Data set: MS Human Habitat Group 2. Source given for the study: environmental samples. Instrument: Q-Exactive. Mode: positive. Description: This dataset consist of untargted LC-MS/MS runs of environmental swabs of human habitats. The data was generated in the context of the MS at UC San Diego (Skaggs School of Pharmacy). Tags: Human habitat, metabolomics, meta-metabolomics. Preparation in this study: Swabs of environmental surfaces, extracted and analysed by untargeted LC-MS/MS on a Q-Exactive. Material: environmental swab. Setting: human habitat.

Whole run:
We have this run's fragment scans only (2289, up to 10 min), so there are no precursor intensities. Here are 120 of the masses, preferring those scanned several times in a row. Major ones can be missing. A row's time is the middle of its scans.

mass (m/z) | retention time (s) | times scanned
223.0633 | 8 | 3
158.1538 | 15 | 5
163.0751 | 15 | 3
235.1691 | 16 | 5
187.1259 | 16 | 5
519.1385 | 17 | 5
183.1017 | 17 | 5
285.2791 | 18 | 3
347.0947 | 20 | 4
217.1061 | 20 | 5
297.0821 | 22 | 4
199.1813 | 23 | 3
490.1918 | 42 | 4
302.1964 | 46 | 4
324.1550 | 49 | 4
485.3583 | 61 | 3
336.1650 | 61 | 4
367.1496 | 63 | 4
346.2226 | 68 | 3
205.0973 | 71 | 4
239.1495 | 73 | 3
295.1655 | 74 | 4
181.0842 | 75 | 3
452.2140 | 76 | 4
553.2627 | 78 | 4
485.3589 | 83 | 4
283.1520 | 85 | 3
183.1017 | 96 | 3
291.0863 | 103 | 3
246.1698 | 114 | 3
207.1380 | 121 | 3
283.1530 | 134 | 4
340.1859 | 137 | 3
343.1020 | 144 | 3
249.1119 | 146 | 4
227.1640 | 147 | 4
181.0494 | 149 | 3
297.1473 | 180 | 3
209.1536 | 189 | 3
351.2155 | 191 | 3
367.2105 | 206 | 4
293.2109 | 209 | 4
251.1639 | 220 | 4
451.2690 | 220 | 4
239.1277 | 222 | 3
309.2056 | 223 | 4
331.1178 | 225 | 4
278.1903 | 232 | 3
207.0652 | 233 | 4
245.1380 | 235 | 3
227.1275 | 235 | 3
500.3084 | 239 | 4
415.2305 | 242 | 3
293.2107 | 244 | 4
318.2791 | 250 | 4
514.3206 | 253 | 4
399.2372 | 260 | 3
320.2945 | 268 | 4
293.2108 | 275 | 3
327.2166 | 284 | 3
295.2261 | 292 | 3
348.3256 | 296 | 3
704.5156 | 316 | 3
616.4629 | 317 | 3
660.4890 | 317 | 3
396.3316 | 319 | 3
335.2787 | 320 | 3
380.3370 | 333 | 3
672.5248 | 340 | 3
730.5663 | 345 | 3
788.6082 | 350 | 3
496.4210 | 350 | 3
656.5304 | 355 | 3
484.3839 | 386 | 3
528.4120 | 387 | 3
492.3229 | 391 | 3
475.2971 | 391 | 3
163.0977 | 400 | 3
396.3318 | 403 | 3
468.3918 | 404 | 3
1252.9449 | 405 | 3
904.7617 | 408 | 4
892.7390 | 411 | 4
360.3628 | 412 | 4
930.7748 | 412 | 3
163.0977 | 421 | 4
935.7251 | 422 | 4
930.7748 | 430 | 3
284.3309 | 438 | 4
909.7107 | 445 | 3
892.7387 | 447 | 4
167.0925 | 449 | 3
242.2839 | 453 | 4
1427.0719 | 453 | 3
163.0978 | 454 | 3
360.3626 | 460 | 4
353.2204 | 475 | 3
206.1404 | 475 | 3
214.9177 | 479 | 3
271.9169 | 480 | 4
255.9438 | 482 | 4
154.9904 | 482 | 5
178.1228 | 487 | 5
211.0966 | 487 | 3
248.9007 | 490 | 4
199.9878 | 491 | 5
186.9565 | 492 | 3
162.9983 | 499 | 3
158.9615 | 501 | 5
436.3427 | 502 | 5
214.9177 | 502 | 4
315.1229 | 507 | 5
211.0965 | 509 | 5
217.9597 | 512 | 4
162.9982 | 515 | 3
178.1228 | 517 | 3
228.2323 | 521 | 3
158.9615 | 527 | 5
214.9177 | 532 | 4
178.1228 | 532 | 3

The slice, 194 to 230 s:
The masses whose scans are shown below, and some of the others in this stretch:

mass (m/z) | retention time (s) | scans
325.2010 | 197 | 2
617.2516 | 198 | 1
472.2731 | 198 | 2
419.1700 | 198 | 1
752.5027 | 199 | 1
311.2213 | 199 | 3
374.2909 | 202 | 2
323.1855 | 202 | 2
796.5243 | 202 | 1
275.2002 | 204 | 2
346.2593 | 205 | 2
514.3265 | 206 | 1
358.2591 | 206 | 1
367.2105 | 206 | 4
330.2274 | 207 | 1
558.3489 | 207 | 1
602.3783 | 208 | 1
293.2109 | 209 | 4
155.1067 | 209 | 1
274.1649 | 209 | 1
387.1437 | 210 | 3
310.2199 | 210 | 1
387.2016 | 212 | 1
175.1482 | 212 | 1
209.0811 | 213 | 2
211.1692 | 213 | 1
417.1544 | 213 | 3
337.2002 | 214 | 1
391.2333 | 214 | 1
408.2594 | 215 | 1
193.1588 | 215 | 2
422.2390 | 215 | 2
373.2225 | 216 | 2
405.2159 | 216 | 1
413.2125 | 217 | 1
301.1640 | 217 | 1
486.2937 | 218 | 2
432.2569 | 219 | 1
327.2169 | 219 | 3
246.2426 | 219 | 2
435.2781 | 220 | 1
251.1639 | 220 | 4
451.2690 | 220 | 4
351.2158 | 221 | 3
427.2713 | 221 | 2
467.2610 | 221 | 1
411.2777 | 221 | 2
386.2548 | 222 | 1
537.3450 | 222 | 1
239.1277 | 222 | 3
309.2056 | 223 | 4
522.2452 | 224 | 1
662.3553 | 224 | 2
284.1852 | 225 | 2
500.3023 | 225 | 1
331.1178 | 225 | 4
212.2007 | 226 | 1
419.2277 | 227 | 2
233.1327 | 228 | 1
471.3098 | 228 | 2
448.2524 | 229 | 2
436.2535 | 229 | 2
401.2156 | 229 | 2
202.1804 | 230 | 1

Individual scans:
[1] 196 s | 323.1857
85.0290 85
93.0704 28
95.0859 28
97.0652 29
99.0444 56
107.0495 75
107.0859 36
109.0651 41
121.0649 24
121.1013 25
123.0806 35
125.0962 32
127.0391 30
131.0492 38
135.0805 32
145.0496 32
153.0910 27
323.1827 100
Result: Ranked ion formulas (unconfirmed): C18H27O5+, score 0.81. If right, neutral C18H26O5, [M+H]+. Under C18H27O5+: peaks explained: 153.0910 C9H13O2+, 145.0496 C6H9O4+, 135.0805 C9H11O+, 131.0492 C9H7O+, 127.0391 C6H7O3+, 125.0962 C8H13O+, 123.0806 C8H11O+, 121.1013 C9H13+, 121.0649 C8H9O+, 109.0651 C7H9O+, 107.0859 C8H11+, 107.0495 C7H7O+, 99.0444 C5H7O2+, 97.0652 C6H9O+, 95.0859 C7H11+, 93.0704 C7H9+, 85.0290 C4H5O2+. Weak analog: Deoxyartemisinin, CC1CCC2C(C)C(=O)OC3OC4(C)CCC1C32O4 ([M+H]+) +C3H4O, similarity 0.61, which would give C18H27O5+.

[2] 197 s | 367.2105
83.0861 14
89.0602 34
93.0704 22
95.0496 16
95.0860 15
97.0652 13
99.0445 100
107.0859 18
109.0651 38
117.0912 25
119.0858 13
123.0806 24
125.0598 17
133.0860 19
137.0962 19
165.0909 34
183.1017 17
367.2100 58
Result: Likely formula C20H30O6 ([M+H]+, ion C20H31O6+). A better scan would help confirm this. Confidence 0.72.
Peak assignments:
  83.0861 = C6H11+
  89.0602 = C4H9O2+
  93.0704 = C7H9+
  95.0496 = C6H7O+
  95.0860 = C7H11+
  97.0652 = C6H9O+
  99.0445 = C5H7O2+
  107.0859 = C8H11+
  109.0651 = C7H9O+
  117.0912 = C6H13O2+
  119.0858 = C9H11+
  123.0806 = C8H11O+
  125.0598 = C7H9O2+
  137.0962 = C9H13O+
  165.0909 = C10H13O2+
  183.1017 = C10H15O3+
  367.2100 = C20H31O6+ precursor

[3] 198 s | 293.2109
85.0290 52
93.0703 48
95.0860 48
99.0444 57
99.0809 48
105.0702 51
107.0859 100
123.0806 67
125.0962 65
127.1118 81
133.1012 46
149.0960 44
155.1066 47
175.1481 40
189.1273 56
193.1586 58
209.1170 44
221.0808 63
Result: The ion is C18H29O3+. Confidence 1.00.
Peak assignments:
  85.0290 = C4H5O2+
  93.0703 = C7H9+
  95.0860 = C7H11+
  99.0444 = C5H7O2+
  99.0809 = C6H11O+
  105.0702 = C8H9+
  107.0859 = C8H11+
  123.0806 = C8H11O+
  125.0962 = C8H13O+
  127.1118 = C8H15O+
  149.0960 = C10H13O+
  155.1066 = C9H15O2+
  175.1481 = C13H19+
  189.1273 = C13H17O+
  193.1586 = C13H21O+
  209.1170 = C12H17O3+

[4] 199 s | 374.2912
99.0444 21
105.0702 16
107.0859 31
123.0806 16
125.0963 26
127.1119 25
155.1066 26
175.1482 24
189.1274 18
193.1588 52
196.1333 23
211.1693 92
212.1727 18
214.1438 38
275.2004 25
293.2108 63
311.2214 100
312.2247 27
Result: Ion formula probably C20H40NO5+. This spectrum alone may not be enough to confirm it. Confidence 0.51.
Peak assignments:
  99.0444 = C5H7O2+
  105.0702 = C8H9+
  107.0859 = C8H11+
  123.0806 = C8H11O+
  125.0963 = C8H13O+
  127.1119 = C8H15O+
  155.1066 = C9H15O2+
  175.1482 = C13H19+
  189.1274 = C13H17O+
  193.1588 = C13H21O+
  196.1333 = C11H18NO2+
  211.1693 = C13H23O2+
  214.1438 = C11H20NO3+
  275.2004 = C18H27O2+
  293.2108 = C18H29O3+
  311.2214 = C18H31O4+

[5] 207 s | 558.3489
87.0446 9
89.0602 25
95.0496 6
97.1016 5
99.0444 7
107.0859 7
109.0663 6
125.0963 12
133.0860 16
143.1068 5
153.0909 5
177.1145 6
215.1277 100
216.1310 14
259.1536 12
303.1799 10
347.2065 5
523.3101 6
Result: Likely formula C25H48O12 ([M+NH4]+, ion C25H52NO12+). Confidence 0.93.
Peak assignments:
  87.0446 = C4H7O2+
  89.0602 = C4H9O2+
  95.0496 = C6H7O+
  97.1016 = C7H13+
  99.0444 = C5H7O2+
  107.0859 = C8H11+
  125.0963 = C8H13O+
  143.1068 = C8H15O2+
  153.0909 = C9H13O2+
  215.1277 = C11H19O4+
  259.1536 = C13H23O5+
  303.1799 = C15H27O6+
  523.3101 = C25H47O11+
Candidates for C25H48O12 [M+NH4]+, with the chance of each:
  O=C(O)CCCCCCCC(=O)OCCOCCOCCOCCOCCOCCOCCOCCO (in silico) (9%)
  O=C(CCCCCCCC(=O)OCCOCCOCCOCCO)OCCOCCOCCOCCO (in silico) (4%)
  other (87%)

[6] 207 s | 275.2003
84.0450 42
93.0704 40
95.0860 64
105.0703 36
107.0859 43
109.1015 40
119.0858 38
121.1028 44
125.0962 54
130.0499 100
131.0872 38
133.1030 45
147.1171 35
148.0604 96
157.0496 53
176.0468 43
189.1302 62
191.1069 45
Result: Fragments with one fitting formula: 147.1171 C11H15+, 125.0962 C8H13O+, 119.0858 C9H11+, 109.1015 C8H13+, 107.0859 C8H11+, 105.0703 C8H9+, 95.0860 C7H11+, 93.0704 C7H9+.

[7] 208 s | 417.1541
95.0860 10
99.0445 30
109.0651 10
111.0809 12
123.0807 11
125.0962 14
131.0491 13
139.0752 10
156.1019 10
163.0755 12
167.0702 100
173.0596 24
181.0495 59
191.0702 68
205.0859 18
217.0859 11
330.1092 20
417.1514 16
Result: The ion is C22H25O8+. Confidence 0.96.
Peak assignments:
  95.0860 = C7H11+
  99.0445 = C5H7O2+
  109.0651 = C7H9O+
  111.0809 = C7H11O+
  123.0807 = C8H11O+
  125.0962 = C8H13O+
  131.0491 = C9H7O+
  139.0752 = C8H11O2+
  163.0755 = C10H11O2+
  167.0702 = C9H11O3+
  173.0596 = C11H9O2+
  181.0495 = C9H9O4+
  191.0702 = C11H11O3+
  205.0859 = C12H13O3+
  217.0859 = C13H13O3+
  330.1092 = C18H18O6+•
  417.1514 = C22H25O8+ precursor

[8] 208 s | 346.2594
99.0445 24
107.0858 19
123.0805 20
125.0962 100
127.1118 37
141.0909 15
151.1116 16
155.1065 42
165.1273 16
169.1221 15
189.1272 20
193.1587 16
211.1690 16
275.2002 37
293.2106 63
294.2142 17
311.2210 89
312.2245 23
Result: Likely formula C18H32O5 ([M+NH4]+, ion C18H36NO5+). Confidence 0.89.
Peak assignments:
  99.0445 = C5H7O2+
  107.0858 = C8H11+
  123.0805 = C8H11O+
  125.0962 = C8H13O+
  127.1118 = C8H15O+
  141.0909 = C8H13O2+
  151.1116 = C10H15O+
  155.1065 = C9H15O2+
  165.1273 = C11H17O+
  169.1221 = C10H17O2+
  189.1272 = C13H17O+
  211.1690 = C13H23O2+
  275.2002 = C18H27O2+
  293.2106 = C18H29O3+
  311.2210 = C18H31O4+

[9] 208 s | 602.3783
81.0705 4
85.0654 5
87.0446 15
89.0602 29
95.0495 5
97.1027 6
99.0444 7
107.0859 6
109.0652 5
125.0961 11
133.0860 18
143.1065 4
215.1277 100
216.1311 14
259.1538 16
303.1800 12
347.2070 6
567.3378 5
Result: Likely formula C27H52O13 ([M+NH4]+, ion C27H56NO13+). Confidence 0.94.
Peak assignments:
  81.0705 = C6H9+
  85.0654 = C5H9O+
  87.0446 = C4H7O2+
  89.0602 = C4H9O2+
  95.0495 = C6H7O+
  99.0444 = C5H7O2+
  107.0859 = C8H11+
  109.0652 = C7H9O+
  125.0961 = C8H13O+
  143.1065 = C8H15O2+
  215.1277 = C11H19O4+
  259.1538 = C13H23O5+
  303.1800 = C15H27O6+
  567.3378 = C27H51O12+
Candidates for C27H52O13 [M+NH4]+, with the chance of each:
  O=C(O)CCCCCCCC(=O)OCCOCCOCCOCCOCCOCCOCCOCCOCCO (in silico) (15%)
  O=C(CCCCCCCC(=O)OCCOCCOCCOCCOCCO)OCCOCCOCCOCCO (in silico) (7%)
  other (78%)

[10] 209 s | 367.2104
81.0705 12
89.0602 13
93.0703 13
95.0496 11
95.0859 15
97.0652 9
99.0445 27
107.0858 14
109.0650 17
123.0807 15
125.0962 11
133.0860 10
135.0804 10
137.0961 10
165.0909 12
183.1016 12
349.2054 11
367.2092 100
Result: Ranked ion formulas (unconfirmed): C20H31O6+, score 0.57. Under C20H31O6+: fragment formulas: 183.1016 C10H15O3+, 165.0909 C10H13O2+, 137.0961 C9H13O+, 135.0804 C9H11O+, 125.0962 C8H13O+, 123.0807 C8H11O+, 109.0650 C7H9O+, 107.0858 C8H11+, 99.0445 C5H7O2+, 97.0652 C6H9O+, 95.0859 C7H11+, 95.0496 C6H7O+, 93.0703 C7H9+, 89.0602 C4H9O2+, 81.0705 C6H9+. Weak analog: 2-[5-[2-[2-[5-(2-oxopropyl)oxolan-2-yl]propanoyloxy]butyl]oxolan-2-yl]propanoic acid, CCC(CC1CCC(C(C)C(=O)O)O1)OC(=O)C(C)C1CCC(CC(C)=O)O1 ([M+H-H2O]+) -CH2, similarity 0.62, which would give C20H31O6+.

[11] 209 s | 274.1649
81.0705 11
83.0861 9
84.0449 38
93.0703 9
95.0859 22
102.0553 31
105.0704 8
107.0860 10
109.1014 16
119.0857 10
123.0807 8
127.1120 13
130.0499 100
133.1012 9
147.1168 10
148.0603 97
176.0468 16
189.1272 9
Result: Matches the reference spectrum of Glu-C8:0. Formula C13H23NO5, ion [M+H]+, structure CCCCCCCC(=O)NC(CCC(=O)O)C(=O)O.
Peak assignments:
  81.0705 = C6H9+
  83.0861 = C6H11+
  84.0449 = C4H6NO+
  93.0703 = C7H9+
  95.0859 = C7H11+
  102.0553 = C4H8NO2+
  105.0704 = C8H9+
  107.0860 = C8H11+
  109.1014 = C8H13+
  119.0857 = C9H11+
  123.0807 = C8H11O+
  127.1120 = C8H15O+ from *C(=O)CCCCCCC
  130.0499 = C5H8NO3+
  147.1168 = C11H15+
  148.0603 = C5H10NO4+ from *NC(CCC(=O)O)C(=O)O

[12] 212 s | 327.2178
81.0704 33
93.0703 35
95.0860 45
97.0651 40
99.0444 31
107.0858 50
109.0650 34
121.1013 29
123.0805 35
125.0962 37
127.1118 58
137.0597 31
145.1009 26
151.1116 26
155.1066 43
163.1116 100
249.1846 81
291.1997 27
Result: Likely formula C18H30O5 ([M+H]+, ion C18H31O5+). Confidence 0.84.
Peak assignments:
  81.0704 = C6H9+
  93.0703 = C7H9+
  95.0860 = C7H11+
  97.0651 = C6H9O+
  99.0444 = C5H7O2+
  107.0858 = C8H11+
  109.0650 = C7H9O+
  121.1013 = C9H13+
  123.0805 = C8H11O+
  125.0962 = C8H13O+
  127.1118 = C8H15O+
  137.0597 = C8H9O2+
  145.1009 = C11H13+
  151.1116 = C10H15O+
  155.1066 = C9H15O2+
  163.1116 = C11H15O+
  249.1846 = C16H25O2+

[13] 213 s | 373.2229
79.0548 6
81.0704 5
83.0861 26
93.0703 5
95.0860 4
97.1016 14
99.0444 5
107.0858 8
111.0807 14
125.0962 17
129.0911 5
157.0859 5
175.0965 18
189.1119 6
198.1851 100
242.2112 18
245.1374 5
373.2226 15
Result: Ion formula probably C19H33O7+. Another ion of the same compound would help confirm this.

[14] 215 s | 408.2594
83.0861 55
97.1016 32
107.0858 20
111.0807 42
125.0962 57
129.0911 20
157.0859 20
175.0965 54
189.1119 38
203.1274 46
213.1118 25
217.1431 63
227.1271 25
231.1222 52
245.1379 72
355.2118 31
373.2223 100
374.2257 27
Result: Likely formula C19H34O8 ([M+NH4]+, ion C19H38NO8+). Confidence 0.99.
Peak assignments:
  83.0861 = C6H11+
  97.1016 = C7H13+
  107.0858 = C8H11+
  111.0807 = C7H11O+
  125.0962 = C8H13O+
  129.0911 = C7H13O2+
  157.0859 = C8H13O3+
  175.0965 = C8H15O4+
  189.1119 = C9H17O4+
  203.1274 = C10H19O4+
  213.1118 = C11H17O4+
  217.1431 = C11H21O4+
  231.1222 = C11H19O5+
  245.1379 = C12H21O5+
  355.2118 = C19H31O6+
  373.2223 = C19H33O7+

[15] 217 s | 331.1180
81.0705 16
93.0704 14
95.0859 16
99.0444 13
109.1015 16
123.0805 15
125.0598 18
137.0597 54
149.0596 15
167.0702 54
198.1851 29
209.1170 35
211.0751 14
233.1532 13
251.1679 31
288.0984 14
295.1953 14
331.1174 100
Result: Likely formula C18H18O6 ([M+H]+, ion C18H19O6+). A better scan would help confirm this. Confidence 0.70.
Peak assignments:
  81.0705 = C6H9+
  93.0704 = C7H9+
  95.0859 = C7H11+
  99.0444 = C5H7O2+
  109.1015 = C8H13+
  123.0805 = C8H11O+
  125.0598 = C7H9O2+
  137.0597 = C8H9O2+
  149.0596 = C9H9O2+
  167.0702 = C9H11O3+
  211.0751 = C14H11O2+
  288.0984 = C16H16O5+•
  331.1174 = C18H19O6+ precursor

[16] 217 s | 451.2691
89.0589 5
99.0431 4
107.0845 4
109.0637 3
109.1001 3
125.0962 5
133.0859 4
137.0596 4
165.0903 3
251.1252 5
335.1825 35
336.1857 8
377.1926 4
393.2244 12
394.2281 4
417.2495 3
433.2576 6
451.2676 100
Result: Losses from the precursor: H2O to 433.2576. Fragments with one fitting formula: 125.0962 C8H13O+.

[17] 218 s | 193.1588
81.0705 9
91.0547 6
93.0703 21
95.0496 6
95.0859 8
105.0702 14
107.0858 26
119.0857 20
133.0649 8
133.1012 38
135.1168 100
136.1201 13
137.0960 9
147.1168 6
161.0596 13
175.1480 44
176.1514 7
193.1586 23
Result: Likely formula C13H20O ([M+H]+, ion C13H21O+). Confidence 0.80.
Peak assignments:
  81.0705 = C6H9+
  91.0547 = C7H7+
  93.0703 = C7H9+
  95.0496 = C6H7O+
  95.0859 = C7H11+
  105.0702 = C8H9+
  107.0858 = C8H11+
  119.0857 = C9H11+
  135.1168 = C10H15+
  137.0960 = C9H13O+
  147.1168 = C11H15+
  175.1480 = C13H19+
  193.1586 = C13H21O+ precursor
Candidates for C13H20O [M+H]+, with the chance of each:
  Ionone, CC(=O)C=CC1C(C)=CCCC1(C)C (10%)
  1-(3-methyl-6-prop-1-en-2-ylcyclohex-2-en-1-yl)propan-2-one, C=C(C)C1CCC(C)=CC1CC(C)=O (5%)
  pseudoionone, CC(=O)C=CC=C(C)CCC=C(C)C (4%)
  other (81%)

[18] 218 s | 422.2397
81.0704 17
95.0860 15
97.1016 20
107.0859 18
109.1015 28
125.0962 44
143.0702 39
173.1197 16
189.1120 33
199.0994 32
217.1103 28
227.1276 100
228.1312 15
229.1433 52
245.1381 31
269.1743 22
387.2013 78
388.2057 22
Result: Ion formula probably C19H36NO9+. A better scan would help confirm this. Confidence 0.77.
Peak assignments:
  81.0704 = C6H9+
  95.0860 = C7H11+
  97.1016 = C7H13+
  107.0859 = C8H11+
  109.1015 = C8H13+
  125.0962 = C8H13O+
  143.0702 = C7H11O3+
  173.1197 = C12H15N+•
  189.1120 = C9H17O4+
  199.0994 = C13H13NO+•
  217.1103 = C13H15NO2+•
  227.1276 = C12H19O4+
  229.1433 = C12H21O4+
  245.1381 = C12H21O5+
  269.1743 = C15H25O4+
  387.2013 = C19H31O8+

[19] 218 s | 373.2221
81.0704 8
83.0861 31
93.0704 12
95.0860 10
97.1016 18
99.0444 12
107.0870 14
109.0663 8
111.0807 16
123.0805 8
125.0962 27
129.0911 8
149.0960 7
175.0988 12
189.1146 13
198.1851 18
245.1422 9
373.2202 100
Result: Comes out with scan 14, and the two masses fit one molecule, C19H34O8, as [M+NH4]+ there and [M+H-H2O]+ here. That would make the ion C19H33O7+.
Peak assignments:
  81.0704 = C6H9+
  83.0861 = C6H11+
  93.0704 = C7H9+
  95.0860 = C7H11+
  97.1016 = C7H13+
  99.0444 = C5H7O2+
  111.0807 = C7H11O+
  123.0805 = C8H11O+
  125.0962 = C8H13O+
  129.0911 = C7H13O2+
  149.0960 = C10H13O+
  373.2202 = C19H33O7+ precursor

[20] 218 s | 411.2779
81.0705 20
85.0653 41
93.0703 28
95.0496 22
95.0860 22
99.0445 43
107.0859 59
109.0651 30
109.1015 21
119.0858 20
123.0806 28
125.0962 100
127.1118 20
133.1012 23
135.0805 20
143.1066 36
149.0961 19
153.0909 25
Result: Fragments with one fitting formula: 149.0961 C10H13O+, 135.0805 C9H11O+, 127.1118 C8H15O+, 125.0962 C8H13O+, 123.0806 C8H11O+, 119.0858 C9H11+, 109.1015 C8H13+, 109.0651 C7H9O+, 107.0859 C8H11+, 99.0445 C5H7O2+, 95.0860 C7H11+, 95.0496 C6H7O+, 93.0703 C7H9+, 85.0653 C5H9O+, 81.0705 C6H9+.

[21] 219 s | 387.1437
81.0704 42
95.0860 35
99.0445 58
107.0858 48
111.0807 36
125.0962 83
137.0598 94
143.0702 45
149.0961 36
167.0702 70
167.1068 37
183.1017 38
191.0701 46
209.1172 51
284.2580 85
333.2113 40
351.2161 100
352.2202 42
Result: Fragments with one fitting formula: 149.0961 C10H13O+, 125.0962 C8H13O+, 111.0807 C7H11O+, 107.0858 C8H11+, 99.0445 C5H7O2+, 95.0860 C7H11+, 81.0704 C6H9+.

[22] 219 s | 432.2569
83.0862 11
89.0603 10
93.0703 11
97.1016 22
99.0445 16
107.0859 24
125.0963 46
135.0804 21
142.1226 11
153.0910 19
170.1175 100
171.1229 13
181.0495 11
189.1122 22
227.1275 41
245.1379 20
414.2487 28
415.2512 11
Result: Likely formula C21H37NO8 ([M+H]+, ion C21H38NO8+). Confidence 0.91.
Peak assignments:
  83.0862 = C6H11+
  89.0603 = C4H9O2+
  93.0703 = C7H9+
  97.1016 = C7H13+
  99.0445 = C5H7O2+
  107.0859 = C8H11+
  125.0963 = C8H13O+
  135.0804 = C9H11O+
  142.1226 = C8H16NO+
  153.0910 = C9H13O2+
  170.1175 = C9H16NO2+
  181.0495 = C9H9O4+
  189.1122 = C9H17O4+
  227.1275 = C12H19O4+
  245.1379 = C12H21O5+
  414.2487 = C21H36NO7+

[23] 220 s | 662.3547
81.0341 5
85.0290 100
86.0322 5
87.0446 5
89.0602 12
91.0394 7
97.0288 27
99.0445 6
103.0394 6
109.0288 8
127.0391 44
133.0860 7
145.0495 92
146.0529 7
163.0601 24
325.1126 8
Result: Likely formula C28H52O16 ([M+NH4]+, ion C28H56NO16+). Confidence 0.90.
Peak assignments:
  81.0341 = C5H5O+
  85.0290 = C4H5O2+
  87.0446 = C4H7O2+
  89.0602 = C4H9O2+
  91.0394 = C3H7O3+
  97.0288 = C5H5O2+
  99.0445 = C5H7O2+
  103.0394 = C4H7O3+
  109.0288 = C6H5O2+
  127.0391 = C6H7O3+
  145.0495 = C6H9O4+
  163.0601 = C6H11O5+
  325.1126 = C12H21O10+

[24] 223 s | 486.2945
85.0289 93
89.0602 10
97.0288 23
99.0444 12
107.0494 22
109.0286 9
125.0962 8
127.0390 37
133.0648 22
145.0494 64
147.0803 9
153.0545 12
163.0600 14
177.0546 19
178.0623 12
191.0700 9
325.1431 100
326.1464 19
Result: Fragments with one fitting formula: 127.0390 C6H7O3+, 125.0962 C8H13O+, 109.0286 C6H5O2+, 107.0494 C7H7O+, 99.0444 C5H7O2+, 97.0288 C5H5O2+, 89.0602 C4H9O2+, 85.0289 C4H5O2+.

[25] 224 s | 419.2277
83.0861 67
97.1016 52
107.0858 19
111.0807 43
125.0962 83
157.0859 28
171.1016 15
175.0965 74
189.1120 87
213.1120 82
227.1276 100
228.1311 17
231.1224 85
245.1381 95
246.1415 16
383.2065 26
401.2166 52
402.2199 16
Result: The ion is C20H35O9+. Another ion of the same compound would help confirm this. Confidence 0.93.
Peak assignments:
  83.0861 = C6H11+
  97.1016 = C7H13+
  107.0858 = C8H11+
  111.0807 = C7H11O+
  125.0962 = C8H13O+
  157.0859 = C8H13O3+
  171.1016 = C9H15O3+
  175.0965 = C8H15O4+
  189.1120 = C9H17O4+
  213.1120 = C11H17O4+
  227.1276 = C12H19O4+
  231.1224 = C11H19O5+
  245.1381 = C12H21O5+
  383.2065 = C20H31O7+
  401.2166 = C20H33O8+

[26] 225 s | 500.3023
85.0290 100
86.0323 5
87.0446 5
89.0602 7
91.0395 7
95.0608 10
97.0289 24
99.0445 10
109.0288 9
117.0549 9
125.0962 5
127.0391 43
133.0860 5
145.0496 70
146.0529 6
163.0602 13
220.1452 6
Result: Fragments with one fitting formula: 127.0391 C6H7O3+, 117.0549 C5H9O3+, 109.0288 C6H5O2+, 99.0445 C5H7O2+, 97.0289 C5H5O2+, 95.0608 C5H7N2+, 91.0395 C3H7O3+, 89.0602 C4H9O2+, 87.0446 C4H7O2+, 85.0290 C4H5O2+. Ranked ion formulas (unconfirmed): C29H42NO6+, score 0.15.

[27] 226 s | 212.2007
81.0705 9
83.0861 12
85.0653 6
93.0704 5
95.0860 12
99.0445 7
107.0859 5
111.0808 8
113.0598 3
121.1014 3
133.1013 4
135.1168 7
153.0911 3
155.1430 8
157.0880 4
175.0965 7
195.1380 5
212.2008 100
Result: The ion is C13H26NO+. Confidence 0.97.
Peak assignments:
  81.0705 = C6H9+
  83.0861 = C6H11+
  85.0653 = C5H9O+
  93.0704 = C7H9+
  95.0860 = C7H11+
  107.0859 = C8H11+
  111.0808 = C7H11O+
  135.1168 = C10H15+
  155.1430 = C10H19O+
  212.2008 = C13H26NO+ precursor

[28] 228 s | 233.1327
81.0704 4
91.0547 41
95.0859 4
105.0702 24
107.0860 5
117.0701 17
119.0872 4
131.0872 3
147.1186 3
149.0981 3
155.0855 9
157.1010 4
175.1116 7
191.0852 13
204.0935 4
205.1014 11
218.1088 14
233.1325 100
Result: The ion is C18H17+. Confidence 1.00.
Peak assignments:
  81.0704 = C6H9+
  91.0547 = C7H7+
  95.0859 = C7H11+
  105.0702 = C8H9+
  107.0860 = C8H11+
  117.0701 = C9H9+
  155.0855 = C12H11+
  157.1010 = C12H13+
  191.0852 = C15H11+
  205.1014 = C16H13+
  218.1088 = C17H14+•
  233.1325 = C18H17+ precursor

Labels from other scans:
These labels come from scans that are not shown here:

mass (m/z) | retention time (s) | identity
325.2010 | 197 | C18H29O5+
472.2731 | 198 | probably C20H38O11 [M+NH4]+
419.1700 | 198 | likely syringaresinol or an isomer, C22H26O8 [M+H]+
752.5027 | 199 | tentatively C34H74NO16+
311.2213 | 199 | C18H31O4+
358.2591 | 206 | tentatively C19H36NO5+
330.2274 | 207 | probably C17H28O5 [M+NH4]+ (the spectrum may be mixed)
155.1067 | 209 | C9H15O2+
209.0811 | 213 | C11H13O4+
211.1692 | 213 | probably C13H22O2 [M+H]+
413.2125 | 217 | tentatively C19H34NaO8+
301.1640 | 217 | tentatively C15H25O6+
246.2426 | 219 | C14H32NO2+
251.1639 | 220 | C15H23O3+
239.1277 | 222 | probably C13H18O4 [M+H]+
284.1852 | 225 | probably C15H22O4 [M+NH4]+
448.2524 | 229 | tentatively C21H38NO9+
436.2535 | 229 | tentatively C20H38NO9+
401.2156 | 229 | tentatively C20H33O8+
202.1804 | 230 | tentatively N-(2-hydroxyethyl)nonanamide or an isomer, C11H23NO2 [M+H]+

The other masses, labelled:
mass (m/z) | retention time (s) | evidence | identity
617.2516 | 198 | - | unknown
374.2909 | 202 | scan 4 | tentatively C20H40NO5+
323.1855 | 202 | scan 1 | unknown
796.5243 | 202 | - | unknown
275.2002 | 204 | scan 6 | unknown
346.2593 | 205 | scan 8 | probably C18H32O5 [M+NH4]+
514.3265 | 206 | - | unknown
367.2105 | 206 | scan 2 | probably C20H30O6 [M+H]+
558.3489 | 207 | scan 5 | probably C25H48O12 [M+NH4]+
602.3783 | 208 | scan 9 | probably C27H52O13 [M+NH4]+
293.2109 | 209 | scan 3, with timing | probably [M+H-2H2O]+ of the molecule that gives 346.2593 (C18H32O5)
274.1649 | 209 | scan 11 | putatively Glu-C8:0, C13H23NO5 [M+H]+
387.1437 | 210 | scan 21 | unknown
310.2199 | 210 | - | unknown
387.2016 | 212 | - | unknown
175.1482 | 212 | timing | probably [M+H-2H2O]+ of the molecule that gives 211.1692 (C13H22O2)
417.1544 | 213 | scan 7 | C22H25O8+
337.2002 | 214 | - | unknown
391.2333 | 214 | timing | probably [M+H]+ of the molecule that gives 408.2594 (C19H34O8)
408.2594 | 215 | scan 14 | probably C19H34O8 [M+NH4]+
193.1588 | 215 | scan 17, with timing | probably [M+H-H2O]+ of the molecule that gives 211.1692 (C13H22O2)
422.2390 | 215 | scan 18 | tentatively C19H36NO9+
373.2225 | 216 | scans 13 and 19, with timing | probably [M+H-H2O]+ of the molecule that gives 408.2594 (C19H34O8)
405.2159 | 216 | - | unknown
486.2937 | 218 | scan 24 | unknown
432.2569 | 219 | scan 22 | probably C21H37NO8 [M+H]+
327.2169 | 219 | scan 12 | probably C18H30O5 [M+H]+
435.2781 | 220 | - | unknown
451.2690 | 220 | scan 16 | unknown
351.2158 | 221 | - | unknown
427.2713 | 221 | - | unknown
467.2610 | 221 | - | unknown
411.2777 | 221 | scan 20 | unknown
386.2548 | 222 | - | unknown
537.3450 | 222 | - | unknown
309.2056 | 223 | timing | probably [M+H-H2O]+ of the molecule that gives 327.2169 (C18H30O5)
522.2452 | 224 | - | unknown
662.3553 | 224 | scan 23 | probably C28H52O16 [M+NH4]+
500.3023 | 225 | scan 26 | unknown
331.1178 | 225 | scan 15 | probably C18H18O6 [M+H]+
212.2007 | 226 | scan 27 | C13H26NO+
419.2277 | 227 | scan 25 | probably C20H35O9+
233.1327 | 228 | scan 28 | C18H17+
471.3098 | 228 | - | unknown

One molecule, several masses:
- At 205 s, 2 masses probably come from one molecule, C18H32O5: 346.2593 [M+NH4]+ and 293.2109 [M+H-2H2O]+.
- At 213 s, 3 masses probably come from one molecule, C13H22O2: 211.1692 [M+H]+, 193.1588 [M+H-H2O]+ and 175.1482 [M+H-2H2O]+.
- At 215 s, 3 masses probably come from one molecule, C19H34O8: 408.2594 [M+NH4]+, 391.2333 [M+H]+ and 373.2225 [M+H-H2O]+.
- At 219 s, 2 masses probably come from one molecule, C18H30O5: 327.2169 [M+H]+ and 309.2056 [M+H-H2O]+.